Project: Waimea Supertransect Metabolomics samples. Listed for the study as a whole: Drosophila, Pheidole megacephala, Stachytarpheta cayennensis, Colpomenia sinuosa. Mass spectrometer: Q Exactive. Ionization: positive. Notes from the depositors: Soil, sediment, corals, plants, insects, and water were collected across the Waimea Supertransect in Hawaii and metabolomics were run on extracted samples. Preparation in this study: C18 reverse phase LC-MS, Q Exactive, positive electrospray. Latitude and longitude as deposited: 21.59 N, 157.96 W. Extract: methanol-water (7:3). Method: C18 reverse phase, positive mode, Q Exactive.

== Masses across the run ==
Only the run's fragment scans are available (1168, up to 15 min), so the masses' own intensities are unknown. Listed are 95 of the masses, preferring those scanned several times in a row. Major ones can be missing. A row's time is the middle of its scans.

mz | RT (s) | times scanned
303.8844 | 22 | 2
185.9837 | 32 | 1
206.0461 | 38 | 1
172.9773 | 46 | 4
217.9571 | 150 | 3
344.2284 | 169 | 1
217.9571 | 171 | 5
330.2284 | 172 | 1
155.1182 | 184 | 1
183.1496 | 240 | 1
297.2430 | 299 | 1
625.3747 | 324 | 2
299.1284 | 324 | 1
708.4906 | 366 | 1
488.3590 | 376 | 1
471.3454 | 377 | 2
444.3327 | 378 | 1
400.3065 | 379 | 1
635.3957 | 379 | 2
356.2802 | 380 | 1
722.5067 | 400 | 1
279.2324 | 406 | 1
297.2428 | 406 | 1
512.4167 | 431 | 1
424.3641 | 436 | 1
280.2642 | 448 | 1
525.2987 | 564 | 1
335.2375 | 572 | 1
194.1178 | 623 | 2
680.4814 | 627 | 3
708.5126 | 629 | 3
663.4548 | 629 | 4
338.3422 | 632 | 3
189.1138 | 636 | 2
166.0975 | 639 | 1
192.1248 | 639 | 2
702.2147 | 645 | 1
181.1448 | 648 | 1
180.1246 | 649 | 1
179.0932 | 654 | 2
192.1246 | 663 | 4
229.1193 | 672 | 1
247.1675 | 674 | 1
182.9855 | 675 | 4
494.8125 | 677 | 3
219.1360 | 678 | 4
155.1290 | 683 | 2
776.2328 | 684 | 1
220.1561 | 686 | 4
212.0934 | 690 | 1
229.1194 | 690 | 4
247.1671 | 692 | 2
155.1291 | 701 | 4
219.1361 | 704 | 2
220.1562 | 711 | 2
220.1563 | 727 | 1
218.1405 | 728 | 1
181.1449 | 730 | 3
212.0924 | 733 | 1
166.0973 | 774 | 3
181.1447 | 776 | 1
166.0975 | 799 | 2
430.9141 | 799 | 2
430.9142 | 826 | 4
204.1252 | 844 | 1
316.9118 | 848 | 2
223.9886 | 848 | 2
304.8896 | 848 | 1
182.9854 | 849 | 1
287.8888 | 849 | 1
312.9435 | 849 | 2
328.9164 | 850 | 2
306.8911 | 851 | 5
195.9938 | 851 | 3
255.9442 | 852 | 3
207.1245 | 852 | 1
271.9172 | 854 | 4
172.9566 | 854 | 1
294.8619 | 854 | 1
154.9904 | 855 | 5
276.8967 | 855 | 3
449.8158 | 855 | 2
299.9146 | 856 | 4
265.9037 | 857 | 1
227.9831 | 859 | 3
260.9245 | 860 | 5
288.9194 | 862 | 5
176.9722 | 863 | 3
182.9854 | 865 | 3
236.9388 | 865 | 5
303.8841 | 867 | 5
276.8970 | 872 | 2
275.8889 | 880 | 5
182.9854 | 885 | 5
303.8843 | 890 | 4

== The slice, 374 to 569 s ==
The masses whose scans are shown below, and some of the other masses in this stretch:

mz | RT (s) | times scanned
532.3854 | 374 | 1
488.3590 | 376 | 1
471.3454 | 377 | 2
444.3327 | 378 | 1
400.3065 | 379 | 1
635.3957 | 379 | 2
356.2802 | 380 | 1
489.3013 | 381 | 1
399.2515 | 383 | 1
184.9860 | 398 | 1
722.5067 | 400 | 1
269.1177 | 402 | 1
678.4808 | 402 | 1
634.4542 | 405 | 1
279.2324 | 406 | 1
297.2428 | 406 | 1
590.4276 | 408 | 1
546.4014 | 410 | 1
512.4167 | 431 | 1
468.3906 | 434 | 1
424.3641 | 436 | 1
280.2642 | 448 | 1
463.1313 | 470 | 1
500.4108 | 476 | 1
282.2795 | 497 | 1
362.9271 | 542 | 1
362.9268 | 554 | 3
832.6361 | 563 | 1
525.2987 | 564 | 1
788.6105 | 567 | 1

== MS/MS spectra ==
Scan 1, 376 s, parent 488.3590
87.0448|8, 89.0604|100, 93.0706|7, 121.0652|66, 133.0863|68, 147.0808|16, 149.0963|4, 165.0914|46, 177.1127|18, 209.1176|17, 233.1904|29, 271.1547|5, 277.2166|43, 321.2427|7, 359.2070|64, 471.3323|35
[M+NH4]+ of C26H46O7, probably CC(C)(C)CC(C)(C)c1ccc(OCCOCCOCCOCCOCCOCCO)cc1. Class: Benzene and substituted derivatives.
Peak assignments:
- 87.0448: C4H7O2+
- 93.0706: C7H9+
- 121.0652: C8H9O+
- 147.0808: C10H11O+
- 149.0963: C10H13O+
- 165.0914: C10H13O2+
- 209.1176: C12H17O3+
- 233.1904: C16H25O+ (piece *CCOc1ccc(C(C)(C)CC(C)(C)C)cc1)
- 271.1547: C14H23O5+
- 359.2070: C18H31O7+ (piece *c1ccc(OCCOCCOCCOCCOCCOCCO)cc1)
- 471.3323: C26H47O7+
Structure candidates for C26H46O7 [M+NH4]+, most likely first:
- CC(C)(C)CC(C)(C)c1ccc(OCCOCCOCCOCCOCCOCCO)cc1 (0.78)
- not listed (0.22)

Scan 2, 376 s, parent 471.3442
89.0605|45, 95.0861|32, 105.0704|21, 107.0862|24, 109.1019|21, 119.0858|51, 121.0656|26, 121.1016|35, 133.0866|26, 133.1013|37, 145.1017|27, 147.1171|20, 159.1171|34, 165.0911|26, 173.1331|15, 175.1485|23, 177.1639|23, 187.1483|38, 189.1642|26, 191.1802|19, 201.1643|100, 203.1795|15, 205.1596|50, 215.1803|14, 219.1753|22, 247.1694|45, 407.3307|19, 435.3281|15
Fragments with one fitting formula: 173.1331 C13H17+, 159.1171 C12H15+, 147.1171 C11H15+, 145.1017 C11H13+, 133.1013 C10H13+, 133.0866 C6H13O3+, 121.1016 C9H13+, 121.0656 C8H9O+, 119.0858 C9H11+, 109.1019 C8H13+, 107.0862 C8H11+, 105.0704 C8H9+, 95.0861 C7H11+, 89.0605 C4H9O2+. Formula: undetermined. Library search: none.

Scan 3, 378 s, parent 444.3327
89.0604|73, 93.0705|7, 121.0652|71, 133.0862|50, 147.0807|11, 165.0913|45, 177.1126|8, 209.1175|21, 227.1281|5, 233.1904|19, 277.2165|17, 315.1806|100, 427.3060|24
[M+NH4]+ of C24H42O6, probably CC(C)(C)CC(C)(C)c1ccc(OCCOCCOCCOCCOCCO)cc1. Class: Benzene and substituted derivatives.
Peak assignments:
- 93.0705: C7H9+
- 121.0652: C8H9O+
- 147.0807: C10H11O+
- 165.0913: C10H13O2+
- 209.1175: C12H17O3+
- 227.1281: C12H19O4+
- 233.1904: C16H25O+ (piece *CCOc1ccc(C(C)(C)CC(C)(C)C)cc1)
- 315.1806: C16H27O6+ (piece *c1ccc(OCCOCCOCCOCCOCCO)cc1)
- 427.3060: C24H43O6+
Structure candidates for C24H42O6 [M+NH4]+, most likely first:
- CC(C)(C)CC(C)(C)c1ccc(OCCOCCOCCOCCOCCO)cc1 (0.77)
- not listed (0.23)

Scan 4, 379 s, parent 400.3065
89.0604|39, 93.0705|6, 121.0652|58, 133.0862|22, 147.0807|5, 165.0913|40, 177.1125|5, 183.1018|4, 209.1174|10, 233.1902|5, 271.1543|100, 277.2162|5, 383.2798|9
[M+NH4]+ of C22H38O5, probably Triton X-45(n=4), CC(C)(C)CC(C)(C)c1ccc(OCCOCCOCCOCCO)cc1. Class: Benzene and substituted derivatives.
Peak assignments:
- 93.0705: C7H9+
- 121.0652: C8H9O+
- 147.0807: C10H11O+
- 165.0913: C10H13O2+
- 183.1018: C10H15O3+
- 209.1174: C12H17O3+
- 271.1543: C14H23O5+ (piece *c1ccc(OCCOCCOCCOCCO)cc1)
- 383.2798: C22H39O5+
Structure candidates for C22H38O5 [M+NH4]+, most likely first:
- Triton X-45(n=4), CC(C)(C)CC(C)(C)c1ccc(OCCOCCOCCOCCO)cc1 (0.79)
- not listed (0.21)

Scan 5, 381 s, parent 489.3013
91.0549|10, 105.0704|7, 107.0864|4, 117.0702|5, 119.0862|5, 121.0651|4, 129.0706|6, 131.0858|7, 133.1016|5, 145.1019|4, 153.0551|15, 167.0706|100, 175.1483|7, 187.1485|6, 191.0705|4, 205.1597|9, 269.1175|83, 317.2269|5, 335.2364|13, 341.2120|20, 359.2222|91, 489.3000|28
Tentative formulas, best first: C32H41O4+ 0.73. Assuming C32H41O4+: peaks explained: 359.2222 C22H31O4+, 341.2120 C22H29O3+, 317.2269 C24H29+, 269.1175 C17H17O3+, 205.1597 C14H21O+, 191.0705 C11H11O3+, 187.1485 C14H19+, 175.1483 C13H19+, 167.0706 C9H11O3+, 153.0551 C8H9O3+, 145.1019 C11H13+, 133.1016 C10H13+, 131.0858 C10H11+, 129.0706 C10H9+, 121.0651 C8H9O+, 119.0862 C9H11+, 117.0702 C9H9+, 107.0864 C8H11+, 105.0704 C8H9+, 91.0549 C7H7+. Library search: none.

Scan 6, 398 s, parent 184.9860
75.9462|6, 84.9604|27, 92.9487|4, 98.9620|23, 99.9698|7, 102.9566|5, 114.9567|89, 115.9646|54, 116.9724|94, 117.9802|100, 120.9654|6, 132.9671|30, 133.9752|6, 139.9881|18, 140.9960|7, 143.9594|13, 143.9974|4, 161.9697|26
Likely inorganic or metal-containing ion.

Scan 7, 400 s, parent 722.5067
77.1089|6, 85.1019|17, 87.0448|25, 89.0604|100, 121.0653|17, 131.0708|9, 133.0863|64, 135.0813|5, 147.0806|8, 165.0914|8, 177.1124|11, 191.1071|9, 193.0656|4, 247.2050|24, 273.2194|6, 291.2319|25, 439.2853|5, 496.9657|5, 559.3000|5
Tentatively CCCCCCCCCc1ccc(OCCOCCOCCOCCOCCOCCOCCOCCOCCOCCOCCO)cc1 or a related isomer (C37H68O12, [M+NH4]+). Class: Phenol ethers.
Peak assignments:
- 85.1019: C6H13+
- 87.0448: C4H7O2+
- 89.0604: C4H9O2+
- 121.0653: C8H9O+
- 131.0708: C6H11O3+
- 133.0863: C6H13O3+
- 135.0813: C9H11O+
- 147.0806: C10H11O+
- 165.0914: C10H13O2+
- 177.1124: C8H17O4+
- 191.1071: C12H15O2+
- 193.0656: C14H9O+
- 291.2319: C19H31O2+
Structure candidates for C37H68O12 [M+NH4]+, most likely first:
- CCCCCCCCCc1ccc(OCCOCCOCCOCCOCCOCCOCCOCCOCCOCCOCCO)cc1 (0.37)
- CCCCCCC(C)(C)c1ccc(OCCOCCOCCOCCOCCOCCOCCOCCOCCOCCOCCO)cc1 (0.11)
- CCC(C)CCC(CC)c1ccc(OCCOCCOCCOCCOCCOCCOCCOCCOCCOCCOCCO)cc1 (0.06)
- not listed (0.46)

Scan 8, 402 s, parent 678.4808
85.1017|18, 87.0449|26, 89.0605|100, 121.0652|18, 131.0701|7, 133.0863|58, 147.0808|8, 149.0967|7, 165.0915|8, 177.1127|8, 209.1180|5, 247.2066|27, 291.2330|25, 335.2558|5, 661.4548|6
Tentatively CCCCCCCCCc1ccc(OCCOCCOCCOCCOCCOCCOCCOCCOCCOCCO)cc1 or a related isomer (C35H64O11, [M+NH4]+). Class: Phenol ethers.
Peak assignments:
- 85.1017: C6H13+
- 87.0449: C4H7O2+
- 89.0605: C4H9O2+
- 121.0652: C8H9O+
- 131.0701: C6H11O3+
- 133.0863: C6H13O3+
- 147.0808: C10H11O+
- 149.0967: C10H13O+
- 165.0915: C10H13O2+
- 177.1127: C8H17O4+
- 209.1180: C12H17O3+
- 247.2066: C17H27O+
- 291.2330: C19H31O2+
- 661.4548: C35H65O11+
Structure candidates for C35H64O11 [M+NH4]+, most likely first:
- CCCCCCCCCc1ccc(OCCOCCOCCOCCOCCOCCOCCOCCOCCOCCO)cc1 (0.18)
- CCCCCCC(C)(C)c1ccc(OCCOCCOCCOCCOCCOCCOCCOCCOCCOCCO)cc1 (0.14)
- CC(C)CC(C)CC(C)c1ccc(OCCOCCOCCOCCOCCOCCOCCOCCOCCOCCO)cc1 (0.06)
- not listed (0.62)

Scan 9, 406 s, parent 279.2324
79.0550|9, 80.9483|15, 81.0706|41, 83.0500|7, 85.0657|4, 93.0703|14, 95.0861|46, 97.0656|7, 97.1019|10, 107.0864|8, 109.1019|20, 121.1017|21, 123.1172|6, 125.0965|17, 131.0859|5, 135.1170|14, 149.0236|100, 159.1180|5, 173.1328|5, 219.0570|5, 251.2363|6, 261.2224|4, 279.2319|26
The ion is C18H31O2+. Class: Fatty Acyls.
Peak assignments:
- 79.0550: C6H7+
- 81.0706: C6H9+
- 83.0500: C5H7O+
- 85.0657: C5H9O+
- 93.0703: C7H9+
- 95.0861: C7H11+
- 97.0656: C6H9O+
- 97.1019: C7H13+
- 107.0864: C8H11+
- 109.1019: C8H13+
- 121.1017: C9H13+
- 123.1172: C9H15+
- 125.0965: C8H13O+
- 131.0859: C10H11+
- 135.1170: C10H15+
- 261.2224: C18H29O+
- 279.2319: C18H31O2+ (precursor)

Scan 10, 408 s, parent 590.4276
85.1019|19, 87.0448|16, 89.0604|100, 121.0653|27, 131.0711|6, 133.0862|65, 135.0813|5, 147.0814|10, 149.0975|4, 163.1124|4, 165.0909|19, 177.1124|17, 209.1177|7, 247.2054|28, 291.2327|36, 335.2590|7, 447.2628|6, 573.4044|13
Tentatively CCCCCCCCCc1ccc(OCCOCCOCCOCCOCCOCCOCCOCCO)cc1 or a related isomer (C31H56O9, [M+NH4]+). Class: Phenol ethers.
Peak assignments:
- 85.1019: C6H13+
- 87.0448: C4H7O2+
- 121.0653: C8H9O+
- 131.0711: C6H11O3+
- 135.0813: C9H11O+
- 147.0814: C10H11O+
- 149.0975: C10H13O+
- 163.1124: C11H15O+
- 165.0909: C10H13O2+
- 209.1177: C12H17O3+
- 291.2327: C19H31O2+
- 573.4044: C31H57O9+
Structure candidates for C31H56O9 [M+NH4]+, most likely first:
- CCCCCCCCCc1ccc(OCCOCCOCCOCCOCCOCCOCCOCCO)cc1 (0.30)
- CCCCCCC(C)(C)c1ccc(OCCOCCOCCOCCOCCOCCOCCOCCO)cc1 (0.20)
- not listed (0.50)

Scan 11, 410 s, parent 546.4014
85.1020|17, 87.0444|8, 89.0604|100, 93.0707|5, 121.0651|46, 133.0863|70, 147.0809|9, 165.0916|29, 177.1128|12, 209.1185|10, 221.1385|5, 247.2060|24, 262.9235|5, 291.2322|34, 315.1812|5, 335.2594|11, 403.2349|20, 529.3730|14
Tentatively CCCCCCCCCc1ccc(OCCOCCOCCOCCOCCOCCOCCO)cc1 or a related isomer (C29H52O8, [M+NH4]+). Class: Benzene and substituted derivatives.
Peak assignments:
- 85.1020: C6H13+
- 87.0444: C4H7O2+
- 93.0707: C7H9+
- 121.0651: C8H9O+
- 147.0809: C10H11O+
- 165.0916: C10H13O2+
- 209.1185: C12H17O3+
- 247.2060: C17H27O+
- 291.2322: C19H31O2+
- 315.1812: C16H27O6+
- 403.2349: C20H35O8+
Structure candidates for C29H52O8 [M+NH4]+, most likely first:
- CCCCCCCCCc1ccc(OCCOCCOCCOCCOCCOCCOCCO)cc1 (0.22)
- CCCCCCC(C)(C)c1ccc(OCCOCCOCCOCCOCCOCCOCCO)cc1 (0.18)
- not listed (0.60)

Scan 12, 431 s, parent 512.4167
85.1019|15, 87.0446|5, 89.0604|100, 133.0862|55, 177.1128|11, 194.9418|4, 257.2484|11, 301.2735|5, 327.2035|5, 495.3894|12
Tentatively Dodecylheptaglycol, CCCCCCCCCCCCOCCOCCOCCOCCOCCOCCOCCO or a related isomer (C26H54O8, [M+NH4]+). Class: Organooxygen compounds.
Peak assignments:
- 85.1019: C6H13+
- 87.0446: C4H7O2+
- 89.0604: C4H9O2+
- 133.0862: C6H13O3+
- 177.1128: C8H17O4+
- 257.2484: C16H33O2+
- 327.2035: C14H31O8+
- 495.3894: C26H55O8+

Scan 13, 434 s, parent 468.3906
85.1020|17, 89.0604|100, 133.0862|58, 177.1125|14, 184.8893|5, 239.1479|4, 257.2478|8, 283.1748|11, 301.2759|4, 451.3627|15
Ion C24H54NO7+, likely [M+NH4]+ of C24H50O7; structure open. Class: Organooxygen compounds.
Peak assignments:
- 85.1020: C6H13+
- 257.2478: C16H33O2+
Structure candidates for C24H50O7 [M+NH4]+, most likely first:
- Hexaethylene glycol monododecyl ether, CCCCCCCCCCCCOCCOCCOCCOCCOCCOCCO (0.38)
- CCCCCCCCCCC(C)OCCOCCOCCOCCOCCOCCO (in silico) (0.05)
- not listed (0.57)

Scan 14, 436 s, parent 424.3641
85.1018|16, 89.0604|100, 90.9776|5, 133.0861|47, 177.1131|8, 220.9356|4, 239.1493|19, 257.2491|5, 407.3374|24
[M+NH4]+ of C22H46O6; probably Laureth-5, CCCCCCCCCCCCOCCOCCOCCOCCOCCO or a near isomer. Class: Organooxygen compounds.
Peak assignments:
- 85.1018: C6H13+
- 239.1493: C10H23O6+
- 407.3374: C22H47O6+

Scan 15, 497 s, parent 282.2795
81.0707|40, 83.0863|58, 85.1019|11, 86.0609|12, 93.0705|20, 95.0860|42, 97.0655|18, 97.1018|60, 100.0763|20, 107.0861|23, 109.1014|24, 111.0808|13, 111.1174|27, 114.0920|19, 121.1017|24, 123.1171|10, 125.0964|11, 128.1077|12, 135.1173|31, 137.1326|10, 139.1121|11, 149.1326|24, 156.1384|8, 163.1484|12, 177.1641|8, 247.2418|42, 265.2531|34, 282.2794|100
A weak lead: FA 18:1 amide, C18H35NO, [M+H]+.
Peak assignments:
- 81.0707: C6H9+
- 83.0863: C6H11+
- 85.1019: C6H13+
- 86.0609: C4H8NO+
- 93.0705: C7H9+
- 95.0860: C7H11+
- 97.0655: C6H9O+
- 97.1018: C7H13+
- 100.0763: C5H10NO+
- 107.0861: C8H11+
- 109.1014: C8H13+
- 111.0808: C7H11O+
- 111.1174: C8H15+
- 114.0920: C6H12NO+
- 121.1017: C9H13+
- 123.1171: C9H15+
- 125.0964: C8H13O+
- 128.1077: C7H14NO+
- 135.1173: C10H15+
- 137.1326: C10H17+
- 139.1121: C9H15O+
- 149.1326: C11H17+
- 156.1384: C9H18NO+
- 265.2531: C18H33O+
- 282.2794: C18H36NO+ (precursor)

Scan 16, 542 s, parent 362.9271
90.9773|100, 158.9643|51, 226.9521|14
Likely salt cluster ion.

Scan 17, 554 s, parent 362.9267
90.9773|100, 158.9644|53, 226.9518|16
Likely salt cluster ion.

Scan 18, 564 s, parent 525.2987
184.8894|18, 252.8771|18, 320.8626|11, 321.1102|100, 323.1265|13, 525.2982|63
Tentative formulas, best first: C28H46O7P+ 0.19. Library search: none.

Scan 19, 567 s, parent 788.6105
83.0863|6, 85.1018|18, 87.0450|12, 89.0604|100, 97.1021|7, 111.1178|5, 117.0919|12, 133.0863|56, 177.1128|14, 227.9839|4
Tentatively CCCCCCCCCCCCCCCCOCCOCCOCCOCCOCCOCCOCCOCCOCCOCCOCCOCCO or a related isomer (C40H82O13, [M+NH4]+). Class: Organooxygen compounds.
Peak assignments:
- 83.0863: C6H11+
- 85.1018: C6H13+
- 87.0450: C4H7O2+
- 89.0604: C4H9O2+
- 97.1021: C7H13+
- 111.1178: C8H15+
- 117.0919: C6H13O2+
- 133.0863: C6H13O3+
- 177.1128: C8H17O4+
Structure candidates for C40H82O13 [M+NH4]+, most likely first:
- CCCCCCCCCCCCCCCCOCCOCCOCCOCCOCCOCCOCCOCCOCCOCCOCCOCCO (0.38)
- CCCCCCCCC(CCCCCC)COCCOCCOCCOCCOCCOCCOCCOCCOCCOCCOCCOCCO (0.05)
- CCCCCCCCCCCCC(CC)COCCOCCOCCOCCOCCOCCOCCOCCOCCOCCOCCOCCO (0.04)
- not listed (0.53)

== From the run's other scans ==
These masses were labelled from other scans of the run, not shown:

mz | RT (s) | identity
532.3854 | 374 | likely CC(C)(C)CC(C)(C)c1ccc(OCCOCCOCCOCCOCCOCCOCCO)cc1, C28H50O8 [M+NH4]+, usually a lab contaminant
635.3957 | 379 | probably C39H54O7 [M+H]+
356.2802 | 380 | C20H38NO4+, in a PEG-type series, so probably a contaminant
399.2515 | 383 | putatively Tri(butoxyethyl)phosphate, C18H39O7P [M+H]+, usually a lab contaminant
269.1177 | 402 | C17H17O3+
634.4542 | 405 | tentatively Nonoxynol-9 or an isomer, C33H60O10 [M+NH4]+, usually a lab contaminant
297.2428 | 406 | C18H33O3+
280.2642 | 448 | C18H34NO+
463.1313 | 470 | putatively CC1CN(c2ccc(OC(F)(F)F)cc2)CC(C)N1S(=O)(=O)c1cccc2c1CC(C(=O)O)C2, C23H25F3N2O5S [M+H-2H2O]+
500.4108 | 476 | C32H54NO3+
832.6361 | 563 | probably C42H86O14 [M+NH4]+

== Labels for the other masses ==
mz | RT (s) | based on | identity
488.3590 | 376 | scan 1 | likely CC(C)(C)CC(C)(C)c1ccc(OCCOCCOCCOCCOCCOCCO)cc1, C26H46O7 [M+NH4]+, usually a lab contaminant
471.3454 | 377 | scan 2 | not assigned
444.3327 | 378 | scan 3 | likely CC(C)(C)CC(C)(C)c1ccc(OCCOCCOCCOCCOCCO)cc1, C24H42O6 [M+NH4]+, usually a lab contaminant
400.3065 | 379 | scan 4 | likely Triton X-45(n=4), C22H38O5 [M+NH4]+, usually a lab contaminant
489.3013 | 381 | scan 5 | not assigned
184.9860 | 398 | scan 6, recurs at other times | probably an inorganic or metal-containing ion (perhaps background, or a peak's tail)
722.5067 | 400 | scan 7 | tentatively CCCCCCCCCc1ccc(OCCOCCOCCOCCOCCOCCOCCOCCOCCOCCOCCO)cc1 or an isomer, C37H68O12 [M+NH4]+, usually a lab contaminant
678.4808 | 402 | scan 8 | tentatively CCCCCCCCCc1ccc(OCCOCCOCCOCCOCCOCCOCCOCCOCCOCCO)cc1 or an isomer, C35H64O11 [M+NH4]+, usually a lab contaminant
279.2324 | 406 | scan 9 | C18H31O2+
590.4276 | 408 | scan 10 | tentatively CCCCCCCCCc1ccc(OCCOCCOCCOCCOCCOCCOCCOCCO)cc1 or an isomer, C31H56O9 [M+NH4]+, usually a lab contaminant
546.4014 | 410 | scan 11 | tentatively CCCCCCCCCc1ccc(OCCOCCOCCOCCOCCOCCOCCO)cc1 or an isomer, C29H52O8 [M+NH4]+, usually a lab contaminant
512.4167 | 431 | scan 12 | tentatively Dodecylheptaglycol or an isomer, C26H54O8 [M+NH4]+, usually a lab contaminant
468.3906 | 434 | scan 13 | probably C24H50O7 [M+NH4]+
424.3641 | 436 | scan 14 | likely Laureth-5 or an isomer, C22H46O6 [M+NH4]+, usually a lab contaminant
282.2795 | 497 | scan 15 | tentatively FA 18:1 amide, C18H35NO [M+H]+, usually a lab contaminant
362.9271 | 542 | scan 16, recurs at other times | probably a salt cluster ion (perhaps background, or a peak's tail)
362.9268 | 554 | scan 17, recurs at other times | probably a salt cluster ion (perhaps background, or a peak's tail)
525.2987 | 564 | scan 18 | not assigned
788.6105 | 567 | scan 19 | tentatively CCCCCCCCCCCCCCCCOCCOCCOCCOCCOCCOCCOCCOCCOCCOCCOCCOCCO or an isomer, C40H82O13 [M+NH4]+, usually a lab contaminant